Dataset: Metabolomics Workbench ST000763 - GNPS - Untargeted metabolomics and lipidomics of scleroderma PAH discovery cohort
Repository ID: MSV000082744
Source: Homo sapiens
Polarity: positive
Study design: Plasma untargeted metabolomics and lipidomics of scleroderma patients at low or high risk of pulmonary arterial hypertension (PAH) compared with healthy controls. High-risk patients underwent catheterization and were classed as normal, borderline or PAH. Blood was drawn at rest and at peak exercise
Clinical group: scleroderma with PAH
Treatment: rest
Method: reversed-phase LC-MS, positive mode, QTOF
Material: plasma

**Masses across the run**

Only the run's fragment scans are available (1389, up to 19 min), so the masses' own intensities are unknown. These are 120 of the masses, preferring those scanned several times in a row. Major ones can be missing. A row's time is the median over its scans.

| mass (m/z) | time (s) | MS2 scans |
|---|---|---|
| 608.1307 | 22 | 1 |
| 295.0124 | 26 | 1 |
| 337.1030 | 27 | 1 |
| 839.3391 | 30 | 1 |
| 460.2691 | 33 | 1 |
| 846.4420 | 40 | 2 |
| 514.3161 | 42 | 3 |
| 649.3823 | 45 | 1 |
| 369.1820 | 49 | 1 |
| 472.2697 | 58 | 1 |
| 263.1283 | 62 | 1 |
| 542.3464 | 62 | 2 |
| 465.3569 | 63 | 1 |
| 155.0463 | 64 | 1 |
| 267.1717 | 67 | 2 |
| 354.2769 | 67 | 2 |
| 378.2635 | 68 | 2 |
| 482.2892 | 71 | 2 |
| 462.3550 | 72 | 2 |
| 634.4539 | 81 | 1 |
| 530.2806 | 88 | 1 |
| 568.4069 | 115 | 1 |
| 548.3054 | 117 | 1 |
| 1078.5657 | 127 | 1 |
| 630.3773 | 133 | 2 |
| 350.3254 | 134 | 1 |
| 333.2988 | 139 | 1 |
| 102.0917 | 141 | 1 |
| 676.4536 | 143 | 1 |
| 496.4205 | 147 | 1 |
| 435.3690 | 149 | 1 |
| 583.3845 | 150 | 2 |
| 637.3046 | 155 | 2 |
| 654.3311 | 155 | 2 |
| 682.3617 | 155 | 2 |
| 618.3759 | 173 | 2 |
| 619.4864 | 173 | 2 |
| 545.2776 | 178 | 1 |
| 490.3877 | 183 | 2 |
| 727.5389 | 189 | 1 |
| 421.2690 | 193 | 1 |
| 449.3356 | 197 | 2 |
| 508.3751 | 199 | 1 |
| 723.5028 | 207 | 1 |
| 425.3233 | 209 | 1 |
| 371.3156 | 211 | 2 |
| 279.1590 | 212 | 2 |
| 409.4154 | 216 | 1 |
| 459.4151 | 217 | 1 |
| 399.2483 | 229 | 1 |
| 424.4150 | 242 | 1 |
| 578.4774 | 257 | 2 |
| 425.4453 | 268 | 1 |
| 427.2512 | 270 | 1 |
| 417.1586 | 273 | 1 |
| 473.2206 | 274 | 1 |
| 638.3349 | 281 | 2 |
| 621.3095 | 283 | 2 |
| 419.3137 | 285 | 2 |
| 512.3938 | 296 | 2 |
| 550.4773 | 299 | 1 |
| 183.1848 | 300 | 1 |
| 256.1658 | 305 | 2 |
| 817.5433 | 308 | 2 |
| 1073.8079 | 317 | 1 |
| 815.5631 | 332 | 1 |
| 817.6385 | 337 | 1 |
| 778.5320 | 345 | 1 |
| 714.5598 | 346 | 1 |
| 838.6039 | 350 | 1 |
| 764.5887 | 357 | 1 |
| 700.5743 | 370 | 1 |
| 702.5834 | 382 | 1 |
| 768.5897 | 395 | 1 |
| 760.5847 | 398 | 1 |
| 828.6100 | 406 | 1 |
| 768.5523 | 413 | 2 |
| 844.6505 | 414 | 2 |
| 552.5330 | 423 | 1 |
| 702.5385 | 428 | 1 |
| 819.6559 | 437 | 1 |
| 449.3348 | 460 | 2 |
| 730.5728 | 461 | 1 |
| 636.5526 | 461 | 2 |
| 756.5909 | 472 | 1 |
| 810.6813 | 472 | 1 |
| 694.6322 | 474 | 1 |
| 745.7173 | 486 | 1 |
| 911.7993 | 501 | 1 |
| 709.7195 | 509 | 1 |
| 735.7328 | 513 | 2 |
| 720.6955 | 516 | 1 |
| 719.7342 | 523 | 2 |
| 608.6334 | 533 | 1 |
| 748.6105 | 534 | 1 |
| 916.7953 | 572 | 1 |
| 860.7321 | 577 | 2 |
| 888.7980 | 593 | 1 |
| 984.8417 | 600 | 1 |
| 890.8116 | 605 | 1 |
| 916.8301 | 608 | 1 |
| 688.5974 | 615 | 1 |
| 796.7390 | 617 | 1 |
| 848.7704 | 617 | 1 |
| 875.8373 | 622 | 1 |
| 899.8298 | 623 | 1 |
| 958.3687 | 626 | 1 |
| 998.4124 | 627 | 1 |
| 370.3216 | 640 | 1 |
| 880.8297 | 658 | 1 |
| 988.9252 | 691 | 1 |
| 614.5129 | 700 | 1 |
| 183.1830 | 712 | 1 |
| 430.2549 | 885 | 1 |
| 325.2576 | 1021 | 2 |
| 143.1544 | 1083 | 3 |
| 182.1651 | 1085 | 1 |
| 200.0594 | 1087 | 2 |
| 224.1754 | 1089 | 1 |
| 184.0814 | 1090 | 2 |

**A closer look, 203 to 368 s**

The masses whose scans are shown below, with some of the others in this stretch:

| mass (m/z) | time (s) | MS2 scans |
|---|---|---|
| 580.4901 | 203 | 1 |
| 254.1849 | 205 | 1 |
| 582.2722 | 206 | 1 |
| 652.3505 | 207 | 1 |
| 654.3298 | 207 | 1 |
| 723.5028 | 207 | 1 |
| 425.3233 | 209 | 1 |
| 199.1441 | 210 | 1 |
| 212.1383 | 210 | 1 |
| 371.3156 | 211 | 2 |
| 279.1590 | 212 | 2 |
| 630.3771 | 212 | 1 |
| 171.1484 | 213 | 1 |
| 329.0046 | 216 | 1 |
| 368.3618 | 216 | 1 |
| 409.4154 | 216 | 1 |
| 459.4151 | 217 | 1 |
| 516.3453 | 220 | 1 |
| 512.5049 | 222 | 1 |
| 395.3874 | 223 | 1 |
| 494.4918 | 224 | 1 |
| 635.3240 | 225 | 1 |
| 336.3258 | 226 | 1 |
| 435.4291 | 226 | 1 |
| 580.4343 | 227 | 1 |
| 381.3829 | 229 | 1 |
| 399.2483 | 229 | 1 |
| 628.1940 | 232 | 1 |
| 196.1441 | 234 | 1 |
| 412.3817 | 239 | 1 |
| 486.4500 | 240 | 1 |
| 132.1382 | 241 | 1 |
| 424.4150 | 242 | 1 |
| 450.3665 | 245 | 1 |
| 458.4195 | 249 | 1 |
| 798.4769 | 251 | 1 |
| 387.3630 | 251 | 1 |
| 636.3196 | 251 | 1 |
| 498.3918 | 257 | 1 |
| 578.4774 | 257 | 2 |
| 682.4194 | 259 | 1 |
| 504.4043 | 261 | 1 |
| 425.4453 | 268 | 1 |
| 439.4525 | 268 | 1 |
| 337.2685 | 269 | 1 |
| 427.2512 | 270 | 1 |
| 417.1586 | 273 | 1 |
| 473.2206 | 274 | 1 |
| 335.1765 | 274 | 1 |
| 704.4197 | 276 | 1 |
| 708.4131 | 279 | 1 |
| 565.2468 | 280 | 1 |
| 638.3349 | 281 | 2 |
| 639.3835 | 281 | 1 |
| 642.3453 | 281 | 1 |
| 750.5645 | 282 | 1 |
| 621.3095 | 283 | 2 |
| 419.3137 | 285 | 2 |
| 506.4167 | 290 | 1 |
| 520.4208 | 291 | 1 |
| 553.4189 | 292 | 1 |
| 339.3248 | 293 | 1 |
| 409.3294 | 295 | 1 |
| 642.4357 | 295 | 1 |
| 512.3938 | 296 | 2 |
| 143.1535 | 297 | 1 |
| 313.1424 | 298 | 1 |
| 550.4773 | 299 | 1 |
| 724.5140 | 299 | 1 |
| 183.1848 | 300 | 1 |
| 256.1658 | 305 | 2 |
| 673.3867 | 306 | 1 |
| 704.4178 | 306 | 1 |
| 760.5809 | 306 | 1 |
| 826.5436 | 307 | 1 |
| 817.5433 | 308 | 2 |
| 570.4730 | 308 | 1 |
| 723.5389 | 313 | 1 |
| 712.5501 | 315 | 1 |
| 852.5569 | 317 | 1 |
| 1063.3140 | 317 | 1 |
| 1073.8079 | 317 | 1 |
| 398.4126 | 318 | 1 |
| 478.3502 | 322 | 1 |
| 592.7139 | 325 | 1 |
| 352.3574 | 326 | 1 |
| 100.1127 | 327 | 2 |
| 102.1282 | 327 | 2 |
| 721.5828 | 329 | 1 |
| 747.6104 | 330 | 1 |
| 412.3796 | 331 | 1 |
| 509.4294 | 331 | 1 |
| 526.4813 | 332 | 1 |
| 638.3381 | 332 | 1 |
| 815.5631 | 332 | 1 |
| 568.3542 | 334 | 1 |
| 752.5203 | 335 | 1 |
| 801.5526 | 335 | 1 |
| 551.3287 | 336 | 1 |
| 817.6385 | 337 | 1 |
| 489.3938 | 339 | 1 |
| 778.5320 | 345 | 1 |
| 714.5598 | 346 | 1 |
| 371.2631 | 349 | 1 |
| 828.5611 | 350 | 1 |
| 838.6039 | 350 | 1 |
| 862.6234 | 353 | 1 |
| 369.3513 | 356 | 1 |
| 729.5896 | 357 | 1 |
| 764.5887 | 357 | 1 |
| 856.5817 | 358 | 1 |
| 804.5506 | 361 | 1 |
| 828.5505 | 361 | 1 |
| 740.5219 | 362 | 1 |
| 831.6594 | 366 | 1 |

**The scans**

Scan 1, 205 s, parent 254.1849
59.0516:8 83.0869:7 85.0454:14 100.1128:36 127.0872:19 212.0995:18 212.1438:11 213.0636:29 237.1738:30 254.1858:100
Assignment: Low-mass fragments fit 100.1128 C6H14N+.

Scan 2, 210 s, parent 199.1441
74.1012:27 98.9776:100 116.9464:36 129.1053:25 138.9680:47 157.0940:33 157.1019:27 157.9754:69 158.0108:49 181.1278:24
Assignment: No annotation.

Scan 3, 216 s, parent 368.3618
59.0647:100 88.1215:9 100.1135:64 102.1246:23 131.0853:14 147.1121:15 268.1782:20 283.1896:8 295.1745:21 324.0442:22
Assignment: Low-mass fragments fit 147.1121 C6H15N2O2+, 131.0853 C10H11+.

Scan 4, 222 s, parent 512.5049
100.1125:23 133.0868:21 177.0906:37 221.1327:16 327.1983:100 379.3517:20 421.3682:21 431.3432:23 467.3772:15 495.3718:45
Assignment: Low-mass fragments fit 133.0868 C6H13O3+, 100.1125 C6H14N+. Possible markers: 133.0868 (polyethylene glycol unit).

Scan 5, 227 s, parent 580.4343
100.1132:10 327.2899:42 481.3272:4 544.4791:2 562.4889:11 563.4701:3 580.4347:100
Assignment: Probably PE O-25:0, C30H62NO7P, as [M+H]+.
Peak assignments: 580.4347: C30H63NO7P+ (precursor) | 481.3272: C24H50O7P+ (loss of C6H13N) | 327.2899: C20H39O3+ | 100.1132: C6H14N+

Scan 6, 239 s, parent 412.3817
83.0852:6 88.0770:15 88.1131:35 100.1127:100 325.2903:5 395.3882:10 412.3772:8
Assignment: Low-mass fragments fit 100.1127 C6H14N+, 88.1131 C5H14N+, 88.0770 C4H10NO+, 83.0852 C6H11+.

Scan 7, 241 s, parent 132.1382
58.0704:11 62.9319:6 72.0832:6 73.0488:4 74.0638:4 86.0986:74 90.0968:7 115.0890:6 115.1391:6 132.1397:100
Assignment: Composition C7H18NO+; not identified further. This scan alone may not settle the call.

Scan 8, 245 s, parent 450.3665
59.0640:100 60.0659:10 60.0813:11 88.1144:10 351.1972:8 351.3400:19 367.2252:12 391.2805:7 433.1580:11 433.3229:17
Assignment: Low-mass fragments fit 60.0813 C3H10N+.

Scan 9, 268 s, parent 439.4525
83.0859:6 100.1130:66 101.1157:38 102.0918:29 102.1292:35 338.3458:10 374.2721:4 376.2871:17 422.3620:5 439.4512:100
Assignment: Low-mass fragments fit 100.1130 C6H14N+, 83.0859 C6H11+.

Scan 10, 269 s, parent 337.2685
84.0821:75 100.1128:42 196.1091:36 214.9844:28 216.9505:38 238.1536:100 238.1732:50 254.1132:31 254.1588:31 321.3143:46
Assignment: Low-mass fragments fit 100.1128 C6H14N+, 84.0821 C5H10N+. Possible markers: 84.0821 (lysine or pipecolate immonium).

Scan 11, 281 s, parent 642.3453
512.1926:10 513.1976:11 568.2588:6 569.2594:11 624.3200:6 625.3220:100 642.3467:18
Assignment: Mass differences fit NH3 to 625.3220. Tentative formulas, best first: C32H52NO12+ 0.24; C40H50FNO3P+ 0.11; C41H50ClFNO2+ 0.11.

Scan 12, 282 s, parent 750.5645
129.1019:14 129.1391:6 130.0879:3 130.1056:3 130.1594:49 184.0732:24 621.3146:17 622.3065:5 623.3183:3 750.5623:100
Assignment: Probably PS O-34:0, C40H80NO9P, as [M+H]+.
Peak assignments: 750.5623: C40H81NO9P+ (precursor) | 184.0732: C5H15NO4P+ | 130.1594: C8H20N+

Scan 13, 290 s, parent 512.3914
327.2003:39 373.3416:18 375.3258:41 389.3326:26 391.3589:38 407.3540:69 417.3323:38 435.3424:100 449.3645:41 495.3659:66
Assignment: Mass differences fit NH3 to 495.3659.

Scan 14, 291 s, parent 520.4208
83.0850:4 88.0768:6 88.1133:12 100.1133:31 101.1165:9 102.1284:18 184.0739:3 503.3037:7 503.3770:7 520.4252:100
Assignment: Low-mass fragments fit 102.1284 C6H16N+, 100.1133 C6H14N+, 88.1133 C5H14N+, 88.0768 C4H10NO+, 83.0850 C6H11+. Tentative formulas, best first: C28H58NO7+ 0.48.

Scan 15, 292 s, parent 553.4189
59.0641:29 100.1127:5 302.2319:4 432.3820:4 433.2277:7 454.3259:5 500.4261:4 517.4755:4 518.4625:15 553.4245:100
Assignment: Ion formula probably C31H57N2O6+. Another ion of the same compound would help confirm this.

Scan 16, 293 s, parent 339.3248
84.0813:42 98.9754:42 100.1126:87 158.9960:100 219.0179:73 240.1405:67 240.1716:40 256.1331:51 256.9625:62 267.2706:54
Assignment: Low-mass fragments fit 100.1126 C6H14N+, 84.0813 C5H10N+. Possible markers: 84.0813 (lysine or pipecolate immonium).

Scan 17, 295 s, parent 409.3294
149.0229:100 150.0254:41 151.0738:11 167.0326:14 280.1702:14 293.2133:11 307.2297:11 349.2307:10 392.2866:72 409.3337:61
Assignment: Ion formula probably C25H45O4+. This scan alone may not settle the call.

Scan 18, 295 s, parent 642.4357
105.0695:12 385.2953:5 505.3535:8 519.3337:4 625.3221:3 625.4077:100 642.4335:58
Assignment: Ion formula probably C38H60NO7+.
Peak assignments: 642.4335: C38H60NO7+ (precursor) | 625.4077: C38H57O7+ (loss of NH3) | 505.3535: C30H49O6+ | 385.2953: C22H41O5+ | 105.0695: C8H9+
Chance of each structure for C38H56O7 [M+NH4]+: CCCCCCCCCCCCCCCC(=O)OCC(O)C1OC(c2ccc(C)cc2)OC2COC(c3ccc(C)cc3)OC21 (in silico) 0.10 | something else 0.90

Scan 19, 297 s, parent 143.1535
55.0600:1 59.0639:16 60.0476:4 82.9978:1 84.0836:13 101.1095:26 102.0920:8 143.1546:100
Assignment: Ion formula probably C8H19N2+. This spectrum alone may not be enough to confirm it.

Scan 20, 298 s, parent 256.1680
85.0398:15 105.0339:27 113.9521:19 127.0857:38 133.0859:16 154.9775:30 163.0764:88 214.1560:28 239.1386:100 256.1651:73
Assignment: No annotation.

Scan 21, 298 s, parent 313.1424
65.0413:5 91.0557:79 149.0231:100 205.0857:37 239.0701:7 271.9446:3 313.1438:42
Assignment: Likely Benzyl butyl phthalate, CCCCOC(=O)c1ccccc1C(=O)OCc1ccccc1 or a close isomer (C19H20O4, [M+H]+). Class: Benzene and substituted derivatives. This scan alone may not settle the call.
Peak assignments: 313.1438: C19H21O4+ (precursor) | 239.0701: C15H11O3+ (loss of C4H10O) | 205.0857: C12H13O3+ | 149.0231: C8H5O3+

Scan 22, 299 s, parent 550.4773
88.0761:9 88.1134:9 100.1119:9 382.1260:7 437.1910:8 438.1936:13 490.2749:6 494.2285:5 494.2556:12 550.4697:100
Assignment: Low-mass fragments fit 100.1119 C6H14N+, 88.1134 C5H14N+, 88.0761 C4H10NO+.

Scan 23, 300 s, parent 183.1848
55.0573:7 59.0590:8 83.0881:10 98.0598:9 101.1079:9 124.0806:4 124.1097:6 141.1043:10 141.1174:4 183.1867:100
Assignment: Ion formula probably C11H23N2+.

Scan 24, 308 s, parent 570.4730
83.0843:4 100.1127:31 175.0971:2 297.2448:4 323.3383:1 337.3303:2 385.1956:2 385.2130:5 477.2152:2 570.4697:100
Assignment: Low-mass fragments fit 100.1127 C6H14N+. Tentative formulas, best first: C33H64NO6+ 0.44.

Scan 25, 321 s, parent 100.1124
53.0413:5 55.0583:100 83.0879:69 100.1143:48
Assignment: Ion formula probably C6H14N+. This scan alone may not settle the call.

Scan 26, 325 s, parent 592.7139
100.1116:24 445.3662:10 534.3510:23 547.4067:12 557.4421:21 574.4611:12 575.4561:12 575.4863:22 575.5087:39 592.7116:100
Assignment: Low-mass fragments fit 100.1116 C6H14N+.

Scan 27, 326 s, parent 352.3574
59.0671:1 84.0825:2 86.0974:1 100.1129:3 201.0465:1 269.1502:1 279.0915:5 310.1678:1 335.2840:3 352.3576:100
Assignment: Low-mass fragments fit 100.1129 C6H14N+, 86.0974 C5H12N+. Possible markers: 86.0974 (leucine or isoleucine immonium).

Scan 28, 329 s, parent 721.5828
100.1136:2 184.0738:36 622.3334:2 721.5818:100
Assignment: C39H82N2O7P+; most likely C39H81N2O7P as [M+H]+. No structure assigned.
Peak assignments: 721.5818: C39H82N2O7P+ (precursor) | 184.0738: C5H15NO4P+

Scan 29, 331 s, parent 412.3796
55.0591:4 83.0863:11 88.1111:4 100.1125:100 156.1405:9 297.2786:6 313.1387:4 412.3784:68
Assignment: C25H50NO3+; most likely C25H49NO3 as [M+H]+. No structure assigned. This scan alone may not settle the call.
Peak assignments: 412.3784: C25H50NO3+ (precursor) | 297.2786: C19H37O2+ | 100.1125: C6H14N+ | 83.0863: C6H11+
Chance of each structure for C25H49NO3 [M+H]+: 2-(octadecanoylamino)heptanoic acid, CCCCCCCCCCCCCCCCCC(=O)NC(CCCCC)C(=O)O 0.37 | something else 0.63

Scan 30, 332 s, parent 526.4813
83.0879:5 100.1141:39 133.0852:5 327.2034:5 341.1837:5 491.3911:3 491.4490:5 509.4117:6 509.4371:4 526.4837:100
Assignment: Composition C32H64NO4+; not identified further. This scan alone may not settle the call.

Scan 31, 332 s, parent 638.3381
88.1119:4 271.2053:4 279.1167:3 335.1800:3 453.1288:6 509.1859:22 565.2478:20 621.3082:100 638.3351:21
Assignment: Ion formula probably C33H54NO7P2+.
Peak assignments: 638.3351: C33H54NO7P2+ (precursor) | 621.3082: C33H51O7P2+ (loss of NH3) | 565.2478: C29H43O7P2+ (loss of C4H11N) | 509.1859: C25H35O7P2+
Chance of each structure for C33H50O7P2 [M+NH4]+: CC(C)(C)c1ccc(OP2OCC3(CO2)COP(=O)(Oc2ccc(C(C)(C)C)cc2C(C)(C)C)OC3)c(C(C)(C)C)c1 0.39 | something else 0.61

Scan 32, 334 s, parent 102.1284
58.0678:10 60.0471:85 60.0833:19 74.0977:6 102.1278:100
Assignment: Ion formula probably C6H16N+.

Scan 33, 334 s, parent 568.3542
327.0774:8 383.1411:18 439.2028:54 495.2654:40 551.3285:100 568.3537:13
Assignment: C34H51NO4P+; most likely C34H47O4P as [M+NH4]+. No structure assigned.
Peak assignments: 568.3537: C34H51NO4P+ (precursor) | 551.3285: C34H48O4P+ (loss of NH3) | 495.2654: C30H40O4P+ (loss of C4H11N) | 439.2028: C26H32O4P+ | 383.1411: C22H24O4P+ | 327.0774: C18H16O4P+
Chance of each structure for C34H47O4P [M+NH4]+: bis(2,4-ditert-butylphenyl) phenyl phosphate, CC(C)(C)c1ccc(OP(=O)(Oc2ccccc2)Oc2ccc(C(C)(C)C)cc2C(C)(C)C)c(C(C)(C)C)c1 0.22 | CC(C)(C)c1ccc(OP(=O)(Oc2ccc(C(C)(C)C)cc2)Oc2ccc(C(C)(C)C)cc2C(C)(C)C)cc1 (in silico) 0.12 | something else 0.66

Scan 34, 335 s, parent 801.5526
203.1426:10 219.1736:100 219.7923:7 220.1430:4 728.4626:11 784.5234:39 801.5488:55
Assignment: Tentatively Irganox 3114, CC(C)(C)c1cc(Cn2c(=O)n(Cc3cc(C(C)(C)C)c(O)c(C(C)(C)C)c3)c(=O)n(Cc3cc(C(C)(C)C)c(O)c(C(C)(C)C)c3)c2=O)cc(C(C)(C)C)c1O (C48H69N3O6, [M+NH4]+). Class: Benzene and substituted derivatives.
Peak assignments: 801.5488: C48H73N4O6+ (precursor) | 784.5234: C48H70N3O6+ (loss of NH3) | 728.4626: C44H62N3O6+ (loss of C4H11N) | 203.1426: C14H19O+
Chance of each structure for C48H69N3O6 [M+NH4]+: Irganox 3114, CC(C)(C)c1cc(Cn2c(=O)n(Cc3cc(C(C)(C)C)c(O)c(C(C)(C)C)c3)c(=O)n(Cc3cc(C(C)(C)C)c(O)c(C(C)(C)C)c3)c2=O)cc(C(C)(C)C)c1O 0.66 | something else 0.34

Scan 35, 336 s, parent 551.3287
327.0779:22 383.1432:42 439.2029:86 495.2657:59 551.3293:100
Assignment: Elutes with scan 33, and together they fit one molecule, C34H47O4P, as [M+NH4]+ there and [M+H]+ here. Tentatively bis(2,4-ditert-butylphenyl) phenyl phosphate, CC(C)(C)c1ccc(OP(=O)(Oc2ccccc2)Oc2ccc(C(C)(C)C)cc2C(C)(C)C)c(C(C)(C)C)c1 (C34H47O4P, [M+H]+). Class: Organic phosphoric acids and derivatives.
Peak assignments: 551.3293: C34H48O4P+ (precursor) | 495.2657: C30H40O4P+ (loss of C4H8) | 439.2029: C26H32O4P+ | 383.1432: C22H24O4P+ | 327.0779: C18H16O4P+
Chance of each structure for C34H47O4P [M+H]+: bis(2,4-ditert-butylphenyl) phenyl phosphate, CC(C)(C)c1ccc(OP(=O)(Oc2ccccc2)Oc2ccc(C(C)(C)C)cc2C(C)(C)C)c(C(C)(C)C)c1 0.55 | something else 0.45

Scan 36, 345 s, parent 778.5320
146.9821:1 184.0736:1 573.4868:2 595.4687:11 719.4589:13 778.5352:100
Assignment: Ion formula probably C42H78NNaO8P+. Class: Glycerophospholipids.
Peak assignments: 778.5352: C42H78NNaO8P+ (precursor) | 719.4589: C39H69NaO8P+ (loss of C3H9N) | 146.9821: C2H5NaO4P+

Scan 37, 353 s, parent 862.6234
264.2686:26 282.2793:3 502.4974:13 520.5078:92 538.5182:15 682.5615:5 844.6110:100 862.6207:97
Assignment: A weak lead: Hex2Cer 34:1;O2, C46H87NO13, [M+H]+.
Peak assignments: 862.6207: C46H88NO13+ (precursor) | 844.6110: C46H86NO12+ (loss of H2O) | 682.5615: C40H76NO7+ | 538.5182: C34H68NO3+ | 520.5078: C34H66NO2+ | 502.4974: C34H64NO+ | 264.2686: C18H34N+

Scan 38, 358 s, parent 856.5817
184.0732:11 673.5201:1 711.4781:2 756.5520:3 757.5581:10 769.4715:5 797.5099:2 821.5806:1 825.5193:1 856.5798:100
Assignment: Ion formula probably C50H83NO8P+.
Peak assignments: 856.5798: C50H83NO8P+ (precursor) | 797.5099: C47H74O8P+ (loss of C3H9N) | 711.4781: C43H68O6P+ | 184.0732: C5H15NO4P+

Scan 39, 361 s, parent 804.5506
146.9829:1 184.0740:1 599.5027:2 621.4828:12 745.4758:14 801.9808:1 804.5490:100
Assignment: C44H80NNaO8P+; most likely C44H80NO8P as [M+Na]+. No structure assigned. Class: Glycerophospholipids.
Peak assignments: 804.5490: C44H80NNaO8P+ (precursor) | 745.4758: C41H71NaO8P+ (loss of C3H9N) | 146.9829: C2H5NaO4P+

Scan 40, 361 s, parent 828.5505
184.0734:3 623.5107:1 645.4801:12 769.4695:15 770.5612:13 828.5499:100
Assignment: Composition C46H80NNaO8P+; not identified further.

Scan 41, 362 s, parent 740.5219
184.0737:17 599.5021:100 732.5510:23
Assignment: Ion formula probably C41H75NO8P+. Class: Glycerophospholipids.
Peak assignments: 599.5021: C39H67O4+ | 184.0737: C5H15NO4P+

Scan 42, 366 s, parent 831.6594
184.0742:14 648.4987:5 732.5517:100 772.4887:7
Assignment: C46H92N2O8P+; most likely C46H88NO8P as [M+NH4]+. No structure assigned.
Peak assignments: 732.5517: C40H79NO8P+ (loss of C6H13N) | 648.4987: C35H71NO7P+ | 184.0742: C5H15NO4P+

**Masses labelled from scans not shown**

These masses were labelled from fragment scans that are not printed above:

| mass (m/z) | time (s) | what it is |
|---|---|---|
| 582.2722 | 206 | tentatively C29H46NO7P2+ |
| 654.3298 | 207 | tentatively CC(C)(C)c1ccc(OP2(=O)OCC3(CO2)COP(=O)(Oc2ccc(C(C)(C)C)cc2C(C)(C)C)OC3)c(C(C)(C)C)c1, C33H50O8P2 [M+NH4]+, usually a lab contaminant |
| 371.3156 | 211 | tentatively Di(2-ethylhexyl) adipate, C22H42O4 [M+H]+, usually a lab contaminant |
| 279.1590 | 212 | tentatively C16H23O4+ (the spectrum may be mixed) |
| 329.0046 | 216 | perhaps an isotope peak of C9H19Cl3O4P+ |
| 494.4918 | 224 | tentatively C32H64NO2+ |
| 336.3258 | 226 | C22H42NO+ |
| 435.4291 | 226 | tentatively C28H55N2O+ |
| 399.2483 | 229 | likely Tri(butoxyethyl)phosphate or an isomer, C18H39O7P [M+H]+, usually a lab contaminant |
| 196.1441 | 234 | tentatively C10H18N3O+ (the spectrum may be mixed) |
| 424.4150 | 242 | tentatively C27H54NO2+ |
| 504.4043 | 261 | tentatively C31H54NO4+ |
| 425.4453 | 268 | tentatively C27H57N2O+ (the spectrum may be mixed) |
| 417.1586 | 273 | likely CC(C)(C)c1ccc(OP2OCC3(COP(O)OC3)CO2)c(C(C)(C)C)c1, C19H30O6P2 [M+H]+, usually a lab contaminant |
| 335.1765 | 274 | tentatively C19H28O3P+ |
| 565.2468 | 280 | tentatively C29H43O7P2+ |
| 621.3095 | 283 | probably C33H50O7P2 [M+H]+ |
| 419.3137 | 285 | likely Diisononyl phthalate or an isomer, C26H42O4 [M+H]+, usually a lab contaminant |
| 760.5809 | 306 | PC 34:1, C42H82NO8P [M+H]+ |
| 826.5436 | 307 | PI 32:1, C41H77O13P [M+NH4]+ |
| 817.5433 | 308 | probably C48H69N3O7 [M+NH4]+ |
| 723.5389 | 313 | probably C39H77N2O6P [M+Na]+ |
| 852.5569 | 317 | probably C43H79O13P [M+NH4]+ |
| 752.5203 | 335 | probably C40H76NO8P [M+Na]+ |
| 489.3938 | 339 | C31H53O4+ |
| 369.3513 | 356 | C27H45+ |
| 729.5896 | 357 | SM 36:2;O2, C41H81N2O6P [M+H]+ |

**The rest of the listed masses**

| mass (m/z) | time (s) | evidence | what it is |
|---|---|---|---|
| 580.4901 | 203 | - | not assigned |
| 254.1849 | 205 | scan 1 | not assigned |
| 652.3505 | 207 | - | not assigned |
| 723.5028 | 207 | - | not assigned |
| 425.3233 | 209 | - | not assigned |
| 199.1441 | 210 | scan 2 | not assigned |
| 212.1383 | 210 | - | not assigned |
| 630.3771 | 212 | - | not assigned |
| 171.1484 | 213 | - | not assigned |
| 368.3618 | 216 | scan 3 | not assigned |
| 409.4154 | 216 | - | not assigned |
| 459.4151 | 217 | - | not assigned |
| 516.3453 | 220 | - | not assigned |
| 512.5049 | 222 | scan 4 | not assigned |
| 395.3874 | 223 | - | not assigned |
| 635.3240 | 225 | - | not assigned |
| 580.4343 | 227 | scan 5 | likely PE O-25:0, C30H62NO7P [M+H]+ |
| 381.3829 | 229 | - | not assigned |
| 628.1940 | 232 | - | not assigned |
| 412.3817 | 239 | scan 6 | not assigned |
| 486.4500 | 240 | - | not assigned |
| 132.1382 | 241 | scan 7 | probably C7H18NO+ |
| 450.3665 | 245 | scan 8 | not assigned |
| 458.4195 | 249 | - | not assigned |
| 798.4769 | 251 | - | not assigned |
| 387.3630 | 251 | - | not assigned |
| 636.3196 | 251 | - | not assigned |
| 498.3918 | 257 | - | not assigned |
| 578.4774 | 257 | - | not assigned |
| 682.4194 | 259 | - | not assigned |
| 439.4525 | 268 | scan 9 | not assigned |
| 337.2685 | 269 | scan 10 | not assigned |
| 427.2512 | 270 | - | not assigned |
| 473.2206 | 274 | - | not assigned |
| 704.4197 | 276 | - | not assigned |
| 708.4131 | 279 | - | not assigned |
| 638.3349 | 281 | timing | probably [M+NH4]+ of the molecule that gives 621.3095 (C33H50O7P2) |
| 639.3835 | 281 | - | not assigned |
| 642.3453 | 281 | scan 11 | not assigned |
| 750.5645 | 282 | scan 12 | likely PS O-34:0, C40H80NO9P [M+H]+ |
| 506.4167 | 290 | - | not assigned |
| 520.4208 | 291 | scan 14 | not assigned |
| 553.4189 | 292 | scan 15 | tentatively C31H57N2O6+ |
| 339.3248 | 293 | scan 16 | not assigned |
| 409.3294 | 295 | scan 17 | tentatively C25H45O4+ |
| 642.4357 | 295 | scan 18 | tentatively C38H60NO7+ |
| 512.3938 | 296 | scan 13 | not assigned |
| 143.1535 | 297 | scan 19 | tentatively C8H19N2+ |
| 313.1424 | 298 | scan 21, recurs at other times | likely Benzyl butyl phthalate or an isomer, C19H20O4 [M+H]+, usually a lab contaminant (perhaps background, or a peak's tail) |
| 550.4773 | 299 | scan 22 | not assigned |
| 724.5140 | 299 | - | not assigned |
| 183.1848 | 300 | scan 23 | tentatively C11H23N2+ |
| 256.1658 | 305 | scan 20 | not assigned |
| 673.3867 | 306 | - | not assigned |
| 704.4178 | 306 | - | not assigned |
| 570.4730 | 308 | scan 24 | not assigned |
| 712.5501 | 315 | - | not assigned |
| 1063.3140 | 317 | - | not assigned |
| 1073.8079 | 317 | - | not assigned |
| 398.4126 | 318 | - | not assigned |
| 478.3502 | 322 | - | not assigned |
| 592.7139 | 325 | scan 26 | not assigned |
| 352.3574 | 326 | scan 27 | not assigned |
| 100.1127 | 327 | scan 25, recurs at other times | tentatively C6H14N+ (perhaps background, or a peak's tail) |
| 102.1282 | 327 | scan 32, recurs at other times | tentatively C6H16N+ (perhaps background, or a peak's tail) |
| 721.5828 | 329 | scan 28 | probably C39H81N2O7P [M+H]+ |
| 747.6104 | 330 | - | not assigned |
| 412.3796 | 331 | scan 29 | probably C25H49NO3 [M+H]+ |
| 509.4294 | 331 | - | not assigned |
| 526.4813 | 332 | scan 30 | probably C32H64NO4+ |
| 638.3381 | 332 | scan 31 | tentatively C33H54NO7P2+ |
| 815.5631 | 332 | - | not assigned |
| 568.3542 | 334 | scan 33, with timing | probably [M+NH4]+ of the molecule that gives 551.3287 (tentatively bis(2,4-ditert-butylphenyl) phenyl phosphate), usually a lab contaminant |
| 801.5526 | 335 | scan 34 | tentatively Irganox 3114, C48H69N3O6 [M+NH4]+, usually a lab contaminant |
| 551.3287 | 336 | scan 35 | tentatively bis(2,4-ditert-butylphenyl) phenyl phosphate, C34H47O4P [M+H]+, usually a lab contaminant |
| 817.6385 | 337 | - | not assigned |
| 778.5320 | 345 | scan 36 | tentatively C42H78NNaO8P+ |
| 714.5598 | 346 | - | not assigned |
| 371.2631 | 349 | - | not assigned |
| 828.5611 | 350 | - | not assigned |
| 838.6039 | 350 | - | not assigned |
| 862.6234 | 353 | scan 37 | tentatively Hex2Cer 34:1;O2, C46H87NO13 [M+H]+ |
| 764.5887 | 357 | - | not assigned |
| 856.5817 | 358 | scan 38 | tentatively C50H83NO8P+ |
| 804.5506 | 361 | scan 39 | probably C44H80NO8P [M+Na]+ |
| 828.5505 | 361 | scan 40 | probably C46H80NNaO8P+ |
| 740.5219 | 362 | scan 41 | tentatively C41H75NO8P+ |
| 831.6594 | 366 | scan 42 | probably C46H88NO8P [M+NH4]+ |

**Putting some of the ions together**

- At 283 s, 2 masses probably come from one molecule, C33H50O7P2: 621.3095 [M+H]+ and 638.3349 [M+NH4]+.
- At 336 s, 2 masses probably come from one molecule, tentatively bis(2,4-ditert-butylphenyl) phenyl phosphate (C34H47O4P), usually a lab contaminant: 551.3287 [M+H]+ and 568.3542 [M+NH4]+.